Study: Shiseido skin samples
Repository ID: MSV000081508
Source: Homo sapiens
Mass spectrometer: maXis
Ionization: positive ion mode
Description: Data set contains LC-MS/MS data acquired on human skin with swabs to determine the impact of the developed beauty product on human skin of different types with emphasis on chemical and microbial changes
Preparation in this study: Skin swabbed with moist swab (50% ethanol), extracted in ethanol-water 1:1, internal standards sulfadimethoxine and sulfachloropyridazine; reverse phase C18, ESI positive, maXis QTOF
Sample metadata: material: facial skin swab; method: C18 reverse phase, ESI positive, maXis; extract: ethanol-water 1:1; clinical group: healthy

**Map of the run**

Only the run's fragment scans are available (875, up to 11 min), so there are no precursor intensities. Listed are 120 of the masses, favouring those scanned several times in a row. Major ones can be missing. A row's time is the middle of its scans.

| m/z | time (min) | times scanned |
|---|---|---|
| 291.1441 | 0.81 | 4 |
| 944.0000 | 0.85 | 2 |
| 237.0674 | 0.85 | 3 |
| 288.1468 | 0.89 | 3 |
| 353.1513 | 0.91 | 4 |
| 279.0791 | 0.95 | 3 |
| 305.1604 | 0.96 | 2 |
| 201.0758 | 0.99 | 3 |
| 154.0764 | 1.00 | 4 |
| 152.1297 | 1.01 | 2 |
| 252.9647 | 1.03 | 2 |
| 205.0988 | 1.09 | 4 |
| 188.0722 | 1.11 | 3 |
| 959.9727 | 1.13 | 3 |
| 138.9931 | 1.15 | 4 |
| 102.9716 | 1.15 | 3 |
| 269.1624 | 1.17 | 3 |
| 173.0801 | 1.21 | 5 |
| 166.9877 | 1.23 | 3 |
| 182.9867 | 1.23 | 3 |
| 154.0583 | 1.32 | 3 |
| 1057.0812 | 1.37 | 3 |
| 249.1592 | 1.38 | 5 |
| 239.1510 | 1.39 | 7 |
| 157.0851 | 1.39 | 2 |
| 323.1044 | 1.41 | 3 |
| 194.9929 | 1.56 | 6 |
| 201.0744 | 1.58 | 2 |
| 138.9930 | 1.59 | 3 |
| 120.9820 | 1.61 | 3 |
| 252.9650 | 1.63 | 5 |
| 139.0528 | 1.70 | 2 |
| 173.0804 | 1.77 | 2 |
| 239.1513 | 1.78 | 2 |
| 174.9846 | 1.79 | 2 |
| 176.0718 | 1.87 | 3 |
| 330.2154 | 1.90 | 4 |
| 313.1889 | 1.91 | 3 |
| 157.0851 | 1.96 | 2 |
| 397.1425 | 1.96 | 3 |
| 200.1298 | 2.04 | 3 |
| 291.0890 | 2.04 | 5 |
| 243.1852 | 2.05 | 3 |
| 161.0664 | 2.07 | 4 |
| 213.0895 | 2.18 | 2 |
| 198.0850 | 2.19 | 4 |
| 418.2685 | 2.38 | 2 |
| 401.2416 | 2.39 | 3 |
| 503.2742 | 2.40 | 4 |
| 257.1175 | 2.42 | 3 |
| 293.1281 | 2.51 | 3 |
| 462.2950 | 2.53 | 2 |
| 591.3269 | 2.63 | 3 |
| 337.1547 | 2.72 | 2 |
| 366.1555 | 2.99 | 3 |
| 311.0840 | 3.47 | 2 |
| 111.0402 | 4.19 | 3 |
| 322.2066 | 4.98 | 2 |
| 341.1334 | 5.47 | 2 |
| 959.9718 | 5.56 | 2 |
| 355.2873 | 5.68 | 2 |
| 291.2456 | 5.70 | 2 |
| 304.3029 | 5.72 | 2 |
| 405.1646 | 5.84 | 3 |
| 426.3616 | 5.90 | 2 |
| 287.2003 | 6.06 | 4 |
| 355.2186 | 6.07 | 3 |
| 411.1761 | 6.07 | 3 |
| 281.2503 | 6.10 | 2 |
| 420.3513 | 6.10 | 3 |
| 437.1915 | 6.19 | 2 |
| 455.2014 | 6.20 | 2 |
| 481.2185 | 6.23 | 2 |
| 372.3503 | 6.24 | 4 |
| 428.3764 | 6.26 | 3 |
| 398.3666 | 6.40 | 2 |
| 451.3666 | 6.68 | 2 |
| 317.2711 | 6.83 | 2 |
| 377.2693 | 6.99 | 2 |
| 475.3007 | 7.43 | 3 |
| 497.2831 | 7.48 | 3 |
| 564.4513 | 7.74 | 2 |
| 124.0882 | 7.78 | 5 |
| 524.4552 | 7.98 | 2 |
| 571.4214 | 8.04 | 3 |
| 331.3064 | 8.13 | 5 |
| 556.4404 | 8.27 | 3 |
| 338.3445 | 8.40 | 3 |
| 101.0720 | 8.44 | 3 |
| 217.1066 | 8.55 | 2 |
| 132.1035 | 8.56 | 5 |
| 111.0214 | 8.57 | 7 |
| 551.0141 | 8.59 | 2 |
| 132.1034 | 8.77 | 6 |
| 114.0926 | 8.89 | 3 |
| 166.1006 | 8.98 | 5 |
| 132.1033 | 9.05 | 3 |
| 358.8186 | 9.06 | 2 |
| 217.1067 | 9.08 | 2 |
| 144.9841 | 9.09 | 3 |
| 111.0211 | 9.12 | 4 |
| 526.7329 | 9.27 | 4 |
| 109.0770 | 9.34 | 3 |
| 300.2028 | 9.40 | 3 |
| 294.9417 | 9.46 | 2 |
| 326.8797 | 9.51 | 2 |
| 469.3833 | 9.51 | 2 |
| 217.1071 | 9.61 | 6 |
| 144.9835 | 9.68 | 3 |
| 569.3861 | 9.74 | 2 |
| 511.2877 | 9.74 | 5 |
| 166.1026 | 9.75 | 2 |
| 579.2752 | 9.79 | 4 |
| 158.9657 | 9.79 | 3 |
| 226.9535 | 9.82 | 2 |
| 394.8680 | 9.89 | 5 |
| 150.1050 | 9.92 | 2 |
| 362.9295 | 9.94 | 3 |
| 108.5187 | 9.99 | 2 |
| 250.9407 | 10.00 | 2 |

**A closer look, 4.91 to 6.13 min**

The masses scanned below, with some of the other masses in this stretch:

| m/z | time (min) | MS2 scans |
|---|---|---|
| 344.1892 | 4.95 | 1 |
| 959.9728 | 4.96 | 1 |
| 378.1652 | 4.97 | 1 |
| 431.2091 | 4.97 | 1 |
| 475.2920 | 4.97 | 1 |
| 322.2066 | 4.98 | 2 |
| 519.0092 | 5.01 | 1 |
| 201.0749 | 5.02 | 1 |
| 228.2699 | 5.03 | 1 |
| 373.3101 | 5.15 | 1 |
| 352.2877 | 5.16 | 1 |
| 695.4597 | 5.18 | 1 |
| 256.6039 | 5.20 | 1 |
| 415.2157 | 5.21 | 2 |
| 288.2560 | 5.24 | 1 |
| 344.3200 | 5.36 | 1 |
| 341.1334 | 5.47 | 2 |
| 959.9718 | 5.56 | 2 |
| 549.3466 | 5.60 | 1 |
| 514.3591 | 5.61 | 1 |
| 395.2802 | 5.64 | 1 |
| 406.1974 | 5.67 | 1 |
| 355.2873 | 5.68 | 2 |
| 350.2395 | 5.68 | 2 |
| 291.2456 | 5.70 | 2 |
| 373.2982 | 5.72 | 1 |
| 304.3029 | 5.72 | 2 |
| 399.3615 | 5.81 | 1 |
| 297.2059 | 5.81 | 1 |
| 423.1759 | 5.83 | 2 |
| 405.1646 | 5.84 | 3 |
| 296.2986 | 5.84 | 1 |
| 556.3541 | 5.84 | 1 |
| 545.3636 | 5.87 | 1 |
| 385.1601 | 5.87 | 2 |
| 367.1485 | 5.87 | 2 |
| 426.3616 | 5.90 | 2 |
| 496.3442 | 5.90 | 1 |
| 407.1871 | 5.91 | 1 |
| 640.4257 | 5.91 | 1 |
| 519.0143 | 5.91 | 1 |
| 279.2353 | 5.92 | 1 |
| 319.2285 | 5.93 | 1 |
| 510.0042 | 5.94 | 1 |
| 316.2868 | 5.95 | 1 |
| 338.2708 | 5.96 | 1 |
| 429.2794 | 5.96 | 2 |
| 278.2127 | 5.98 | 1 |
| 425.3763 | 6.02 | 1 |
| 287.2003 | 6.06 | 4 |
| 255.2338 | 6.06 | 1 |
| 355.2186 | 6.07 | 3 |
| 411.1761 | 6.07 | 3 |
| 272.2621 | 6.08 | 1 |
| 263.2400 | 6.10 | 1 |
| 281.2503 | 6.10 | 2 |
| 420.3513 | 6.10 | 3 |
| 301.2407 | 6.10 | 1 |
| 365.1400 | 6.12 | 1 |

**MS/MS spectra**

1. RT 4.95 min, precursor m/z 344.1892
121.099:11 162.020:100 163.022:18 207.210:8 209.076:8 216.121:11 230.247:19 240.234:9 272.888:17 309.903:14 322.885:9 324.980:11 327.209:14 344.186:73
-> Tentatively 2-[dodecanoyl(methyl)amino]ethanesulfonic acid, CCCCCCCCCCCC(=O)N(C)CCS(=O)(=O)O or a related isomer (C15H31NO4S, [M+Na]+). Likely class: Fatty Acyls. This scan alone may not settle the call.

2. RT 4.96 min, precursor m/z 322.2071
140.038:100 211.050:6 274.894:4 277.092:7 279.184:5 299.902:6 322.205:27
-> Elutes with scan 1, and together they fit one molecule, C15H31NO4S, as [M+Na]+ there and [M+H]+ here. Tentatively 2-[dodecanoyl(methyl)amino]ethanesulfonic acid, CCCCCCCCCCCC(=O)N(C)CCS(=O)(=O)O or a related isomer (C15H31NO4S, [M+H]+).

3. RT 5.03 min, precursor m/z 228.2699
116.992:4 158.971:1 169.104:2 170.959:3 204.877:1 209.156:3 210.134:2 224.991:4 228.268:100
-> Best ion formula, uncertain: C15H34N+. This scan alone may not settle the call.

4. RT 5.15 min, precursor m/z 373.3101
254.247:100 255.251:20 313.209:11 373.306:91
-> Tentatively CCCCCCCCCCCCCC(=O)NCCN(CCO)CC(=O)O or a related isomer (C20H40N2O4, [M+H]+). Likely class: Carboxylic acids and derivatives. This scan alone may not settle the call.

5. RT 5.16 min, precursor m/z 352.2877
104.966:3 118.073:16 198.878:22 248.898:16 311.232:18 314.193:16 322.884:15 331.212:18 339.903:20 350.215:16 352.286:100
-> Best ion formula, uncertain: C21H38NO3+. This scan alone may not settle the call. Much of the strong signal is not assigned to this ion.

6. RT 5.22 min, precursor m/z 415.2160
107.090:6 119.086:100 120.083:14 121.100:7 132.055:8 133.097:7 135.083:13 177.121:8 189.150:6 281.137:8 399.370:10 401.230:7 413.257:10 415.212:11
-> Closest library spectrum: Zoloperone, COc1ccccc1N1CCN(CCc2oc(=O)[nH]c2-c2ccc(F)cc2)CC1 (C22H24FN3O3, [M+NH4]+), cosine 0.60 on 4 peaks; too weak to name it.

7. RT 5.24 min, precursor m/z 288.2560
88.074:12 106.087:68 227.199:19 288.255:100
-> Tentatively Lauryl diethanolamide, CCCCCCCCCCCC(=O)N(CCO)CCO or a related isomer (C16H33NO3, [M+H]+). This scan alone may not settle the call.
Chance of each structure for C16H33NO3 [M+H]+: Lauryl diethanolamide, CCCCCCCCCCCC(=O)N(CCO)CCO (0.35); other (0.65)

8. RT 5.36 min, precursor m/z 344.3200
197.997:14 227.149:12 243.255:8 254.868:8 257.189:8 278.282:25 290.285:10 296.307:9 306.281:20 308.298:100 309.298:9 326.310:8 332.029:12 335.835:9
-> Mass differences fit 2 H2O to 308.298. The ion is C20H42NO3+. This scan alone may not settle the call.

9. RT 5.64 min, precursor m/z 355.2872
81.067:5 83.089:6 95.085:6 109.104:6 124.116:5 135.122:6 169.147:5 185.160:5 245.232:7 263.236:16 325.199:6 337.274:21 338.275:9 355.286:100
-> Mass differences fit H2O to 337.274. Tentatively the lipid MG 18:2 (C21H38O4, [M+H]+).

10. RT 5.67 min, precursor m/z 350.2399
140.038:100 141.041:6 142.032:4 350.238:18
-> [M+H]+ of C17H35NO4S; probably 2-[methyl(tetradecanoyl)amino]ethanesulfonic acid, CCCCCCCCCCCCCC(=O)N(C)CCS(=O)(=O)O or a near isomer. Likely class: Fatty Acyls.

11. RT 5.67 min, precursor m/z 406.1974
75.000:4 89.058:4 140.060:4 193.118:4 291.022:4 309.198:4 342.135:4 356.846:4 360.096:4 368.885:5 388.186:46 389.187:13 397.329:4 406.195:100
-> Mass differences fit H2O to 388.186. Small ions: 89.058 C4H9O2+. Tentative formulas, best first: C24H25FN3O2+ 0.26; C21H26F2N3O3+ 0.22.

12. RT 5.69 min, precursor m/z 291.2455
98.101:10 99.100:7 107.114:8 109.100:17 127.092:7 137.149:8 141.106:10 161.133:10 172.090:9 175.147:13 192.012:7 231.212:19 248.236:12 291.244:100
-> No annotation.

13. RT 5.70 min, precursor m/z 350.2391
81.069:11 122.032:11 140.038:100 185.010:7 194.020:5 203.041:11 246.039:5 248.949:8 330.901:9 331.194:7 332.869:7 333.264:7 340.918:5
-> Tentatively 2-[methyl(tetradecanoyl)amino]ethanesulfonic acid, CCCCCCCCCCCCCC(=O)N(C)CCS(=O)(=O)O or a related isomer (C17H35NO4S, [M+H]+). Likely class: Fatty Acyls. This scan alone may not settle the call.

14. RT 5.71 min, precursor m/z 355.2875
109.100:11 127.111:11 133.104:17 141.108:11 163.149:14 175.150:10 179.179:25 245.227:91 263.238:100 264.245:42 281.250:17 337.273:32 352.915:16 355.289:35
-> Tentatively the lipid MG 18:2 (C21H38O4, [M+H]+).

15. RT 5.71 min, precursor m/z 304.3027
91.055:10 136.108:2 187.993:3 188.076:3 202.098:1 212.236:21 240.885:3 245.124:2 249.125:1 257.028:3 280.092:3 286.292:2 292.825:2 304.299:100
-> [M]+ of C21H38N; probably Benzododecinium, CCCCCCCCCCCC[N+](C)(C)Cc1ccccc1 or a near isomer. Likely class: Benzene and substituted derivatives.

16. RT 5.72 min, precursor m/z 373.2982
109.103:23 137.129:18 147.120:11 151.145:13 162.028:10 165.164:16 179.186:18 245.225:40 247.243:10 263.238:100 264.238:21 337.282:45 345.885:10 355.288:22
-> Mass differences fit H2O to 355.288. Best ion formula, uncertain: C21H41O5+.

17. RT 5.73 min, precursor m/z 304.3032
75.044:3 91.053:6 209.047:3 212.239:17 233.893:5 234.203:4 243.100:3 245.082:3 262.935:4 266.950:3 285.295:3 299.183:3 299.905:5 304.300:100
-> The ion is C21H38N+. This scan alone may not settle the call.

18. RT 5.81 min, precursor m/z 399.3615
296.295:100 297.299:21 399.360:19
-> [M+H]+ of C23H46N2O3; probably pendecamaine, CCCCCCCCCCCCCCCC(=O)NCCC[N+](C)(C)CC(=O)[O-] or a near isomer.

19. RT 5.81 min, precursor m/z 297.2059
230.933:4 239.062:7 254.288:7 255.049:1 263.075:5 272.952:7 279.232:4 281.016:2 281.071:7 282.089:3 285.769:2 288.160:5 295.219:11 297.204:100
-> The ion is C15H30NaO4+. This ion alone may not settle the call.

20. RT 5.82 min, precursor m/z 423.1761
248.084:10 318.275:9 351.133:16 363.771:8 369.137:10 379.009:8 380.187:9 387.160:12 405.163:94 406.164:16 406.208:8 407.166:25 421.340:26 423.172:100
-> Mass differences fit H2O to 405.163. Tentative formulas, best first: C20H27N2O8+ 0.54. The first would be C20H26N2O8 as [M+H]+.

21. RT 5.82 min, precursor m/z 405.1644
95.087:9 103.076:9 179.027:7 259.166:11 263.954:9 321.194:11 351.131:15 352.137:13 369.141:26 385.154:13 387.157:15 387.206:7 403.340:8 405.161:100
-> Mass differences fit H2O to 387.157, 2 H2O to 369.141, 3 H2O to 351.131. Small ions: 95.087 C7H11+. Tentative formulas, best first: C21H26FN2O3S+ 0.97. The first would be C21H25FN2O3S as [M+H]+.

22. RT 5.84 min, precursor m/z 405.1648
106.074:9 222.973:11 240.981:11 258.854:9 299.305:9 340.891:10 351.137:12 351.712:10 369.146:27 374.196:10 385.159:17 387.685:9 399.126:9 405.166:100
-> Mass differences fit HF to 385.159, 2 H2O to 369.146.

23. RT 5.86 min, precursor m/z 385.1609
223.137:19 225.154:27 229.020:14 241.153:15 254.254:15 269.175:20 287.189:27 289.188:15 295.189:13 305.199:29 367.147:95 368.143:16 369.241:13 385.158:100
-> Mass differences fit H2O to 367.147. Tentative formulas, best first: C18H29N2O3S2+ 0.11; C21H25N2O3S+ 0.09.

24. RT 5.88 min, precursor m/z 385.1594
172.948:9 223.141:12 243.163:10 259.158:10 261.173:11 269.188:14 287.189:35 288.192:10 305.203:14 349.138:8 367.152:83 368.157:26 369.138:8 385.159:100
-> Mass differences fit H2O to 367.152, 2 H2O to 349.138, SO3 to 305.203. Tentative formulas, best first: C21H25N2O3S+ 0.44.

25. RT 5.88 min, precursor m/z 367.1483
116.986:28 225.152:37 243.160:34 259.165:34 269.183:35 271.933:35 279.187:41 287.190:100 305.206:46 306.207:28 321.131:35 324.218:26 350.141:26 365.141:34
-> Mass differences fit SO3 to 287.190.

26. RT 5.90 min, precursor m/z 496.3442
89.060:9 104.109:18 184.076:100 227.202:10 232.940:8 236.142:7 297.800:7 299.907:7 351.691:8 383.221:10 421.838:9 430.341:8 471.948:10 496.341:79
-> The ion is C24H51NO7P+. This scan alone may not settle the call.

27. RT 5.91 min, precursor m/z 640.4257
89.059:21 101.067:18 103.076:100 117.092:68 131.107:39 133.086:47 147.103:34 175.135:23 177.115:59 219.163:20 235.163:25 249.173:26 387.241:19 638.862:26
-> Small ions: 89.059 C4H9O2+. Commonly read as 89.059 (polyethylene glycol unit), though other structures fit.

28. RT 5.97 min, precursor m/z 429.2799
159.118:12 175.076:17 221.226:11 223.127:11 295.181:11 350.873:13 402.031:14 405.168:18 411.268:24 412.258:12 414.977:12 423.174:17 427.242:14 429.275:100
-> Mass differences fit H2O to 411.268.

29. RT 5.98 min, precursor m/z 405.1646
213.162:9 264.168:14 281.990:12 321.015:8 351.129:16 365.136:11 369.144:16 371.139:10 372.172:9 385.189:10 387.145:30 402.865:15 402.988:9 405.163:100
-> Mass differences fit 2 H2O to 369.144.

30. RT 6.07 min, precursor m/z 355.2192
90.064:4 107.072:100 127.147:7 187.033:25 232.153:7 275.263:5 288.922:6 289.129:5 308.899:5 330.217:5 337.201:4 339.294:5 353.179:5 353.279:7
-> Best ion formula, uncertain: C16H35O6S+. This scan alone may not settle the call.
Chance of each structure for C16H34O6S [M+H]+: 2-(2-dodecoxyethoxy)ethyl hydrogen sulfate, CCCCCCCCCCCCOCCOCCOS(=O)(=O)O (0.40); other (0.60)

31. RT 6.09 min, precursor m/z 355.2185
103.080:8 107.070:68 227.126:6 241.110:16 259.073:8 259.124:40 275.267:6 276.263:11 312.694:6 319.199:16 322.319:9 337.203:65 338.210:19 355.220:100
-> Mass differences fit 2 H2O to 319.199. Tentatively 2-(2-dodecoxyethoxy)ethyl hydrogen sulfate, CCCCCCCCCCCCOCCOCCOS(=O)(=O)O or a related isomer (C16H34O6S, [M+H]+). This scan alone may not settle the call.

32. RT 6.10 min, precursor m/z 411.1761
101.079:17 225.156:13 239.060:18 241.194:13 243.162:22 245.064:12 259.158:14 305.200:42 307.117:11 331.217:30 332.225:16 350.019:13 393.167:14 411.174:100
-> Mass differences fit H2O to 393.167, SO3 to 331.217. Tentative formulas, best first: C20H31N2O3S2+ 0.10.

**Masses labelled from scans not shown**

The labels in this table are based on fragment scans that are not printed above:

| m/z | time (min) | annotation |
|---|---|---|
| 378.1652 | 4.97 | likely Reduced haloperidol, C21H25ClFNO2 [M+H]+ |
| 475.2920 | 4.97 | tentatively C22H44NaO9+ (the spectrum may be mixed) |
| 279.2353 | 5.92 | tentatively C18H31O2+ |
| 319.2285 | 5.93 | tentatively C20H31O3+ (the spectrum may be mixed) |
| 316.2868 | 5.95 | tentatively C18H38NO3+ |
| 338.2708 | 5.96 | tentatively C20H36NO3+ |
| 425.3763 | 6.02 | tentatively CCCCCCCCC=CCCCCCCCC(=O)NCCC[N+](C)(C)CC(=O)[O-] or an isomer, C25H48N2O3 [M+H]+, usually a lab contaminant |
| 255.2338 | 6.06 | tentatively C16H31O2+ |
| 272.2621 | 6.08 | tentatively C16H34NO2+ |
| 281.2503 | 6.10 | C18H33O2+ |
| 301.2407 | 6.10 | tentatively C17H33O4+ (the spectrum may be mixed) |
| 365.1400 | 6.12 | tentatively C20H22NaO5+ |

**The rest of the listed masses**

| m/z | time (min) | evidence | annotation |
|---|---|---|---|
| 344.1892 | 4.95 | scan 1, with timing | probably [M+Na]+ of the molecule that gives 322.2066 (C15H31NO4S), usually a lab contaminant |
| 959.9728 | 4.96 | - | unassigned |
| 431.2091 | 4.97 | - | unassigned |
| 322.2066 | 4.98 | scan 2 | tentatively 2-[dodecanoyl(methyl)amino]ethanesulfonic acid or an isomer, C15H31NO4S [M+H]+, usually a lab contaminant |
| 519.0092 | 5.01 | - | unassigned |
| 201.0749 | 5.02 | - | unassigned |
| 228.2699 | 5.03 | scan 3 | tentatively C15H34N+ |
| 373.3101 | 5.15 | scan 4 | tentatively CCCCCCCCCCCCCC(=O)NCCN(CCO)CC(=O)O or an isomer, C20H40N2O4 [M+H]+, usually a lab contaminant |
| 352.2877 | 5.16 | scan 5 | tentatively C21H38NO3+ (the spectrum may be mixed) |
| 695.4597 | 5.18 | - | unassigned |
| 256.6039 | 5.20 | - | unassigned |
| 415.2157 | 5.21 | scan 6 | unassigned |
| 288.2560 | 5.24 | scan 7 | tentatively Lauryl diethanolamide or an isomer, C16H33NO3 [M+H]+, usually a lab contaminant |
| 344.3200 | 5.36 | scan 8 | probably C20H42NO3+ |
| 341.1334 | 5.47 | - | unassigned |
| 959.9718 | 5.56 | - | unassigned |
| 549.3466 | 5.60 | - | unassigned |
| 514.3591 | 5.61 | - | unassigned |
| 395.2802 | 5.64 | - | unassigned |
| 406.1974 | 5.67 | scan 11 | unassigned |
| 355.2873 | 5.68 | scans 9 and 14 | tentatively MG 18:2, C21H38O4 [M+H]+ |
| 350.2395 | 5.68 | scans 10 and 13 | likely 2-[methyl(tetradecanoyl)amino]ethanesulfonic acid or an isomer, C17H35NO4S [M+H]+ |
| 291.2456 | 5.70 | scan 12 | unassigned |
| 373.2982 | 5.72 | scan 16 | tentatively C21H41O5+ |
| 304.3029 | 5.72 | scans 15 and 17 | likely Benzododecinium or an isomer, C21H38N [M]+, usually a lab contaminant |
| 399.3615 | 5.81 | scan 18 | likely pendecamaine or an isomer, C23H46N2O3 [M+H]+, usually a lab contaminant |
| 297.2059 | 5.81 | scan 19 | probably C15H30NaO4+ |
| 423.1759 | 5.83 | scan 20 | unassigned |
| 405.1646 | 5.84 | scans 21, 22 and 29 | unassigned |
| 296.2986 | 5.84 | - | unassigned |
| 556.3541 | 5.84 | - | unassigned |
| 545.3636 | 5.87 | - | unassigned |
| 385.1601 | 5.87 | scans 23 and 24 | unassigned |
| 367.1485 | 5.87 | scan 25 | unassigned |
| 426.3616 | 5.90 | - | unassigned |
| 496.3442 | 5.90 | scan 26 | probably C24H51NO7P+ |
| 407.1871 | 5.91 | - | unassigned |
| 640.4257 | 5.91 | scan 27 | unassigned |
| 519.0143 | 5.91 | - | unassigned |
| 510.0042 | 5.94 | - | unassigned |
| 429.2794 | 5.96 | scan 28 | unassigned |
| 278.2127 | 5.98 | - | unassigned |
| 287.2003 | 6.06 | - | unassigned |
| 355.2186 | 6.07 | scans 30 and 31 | tentatively 2-(2-dodecoxyethoxy)ethyl hydrogen sulfate or an isomer, C16H34O6S [M+H]+, usually a lab contaminant |
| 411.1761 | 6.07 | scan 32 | unassigned |
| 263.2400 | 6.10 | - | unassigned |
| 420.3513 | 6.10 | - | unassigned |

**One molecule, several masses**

- At 4.98 min, 2 masses probably come from one molecule, tentatively 2-[dodecanoyl(methyl)amino]ethanesulfonic acid or an isomer (C15H31NO4S), usually a lab contaminant: 322.2066 [M+H]+ and 344.1892 [M+Na]+.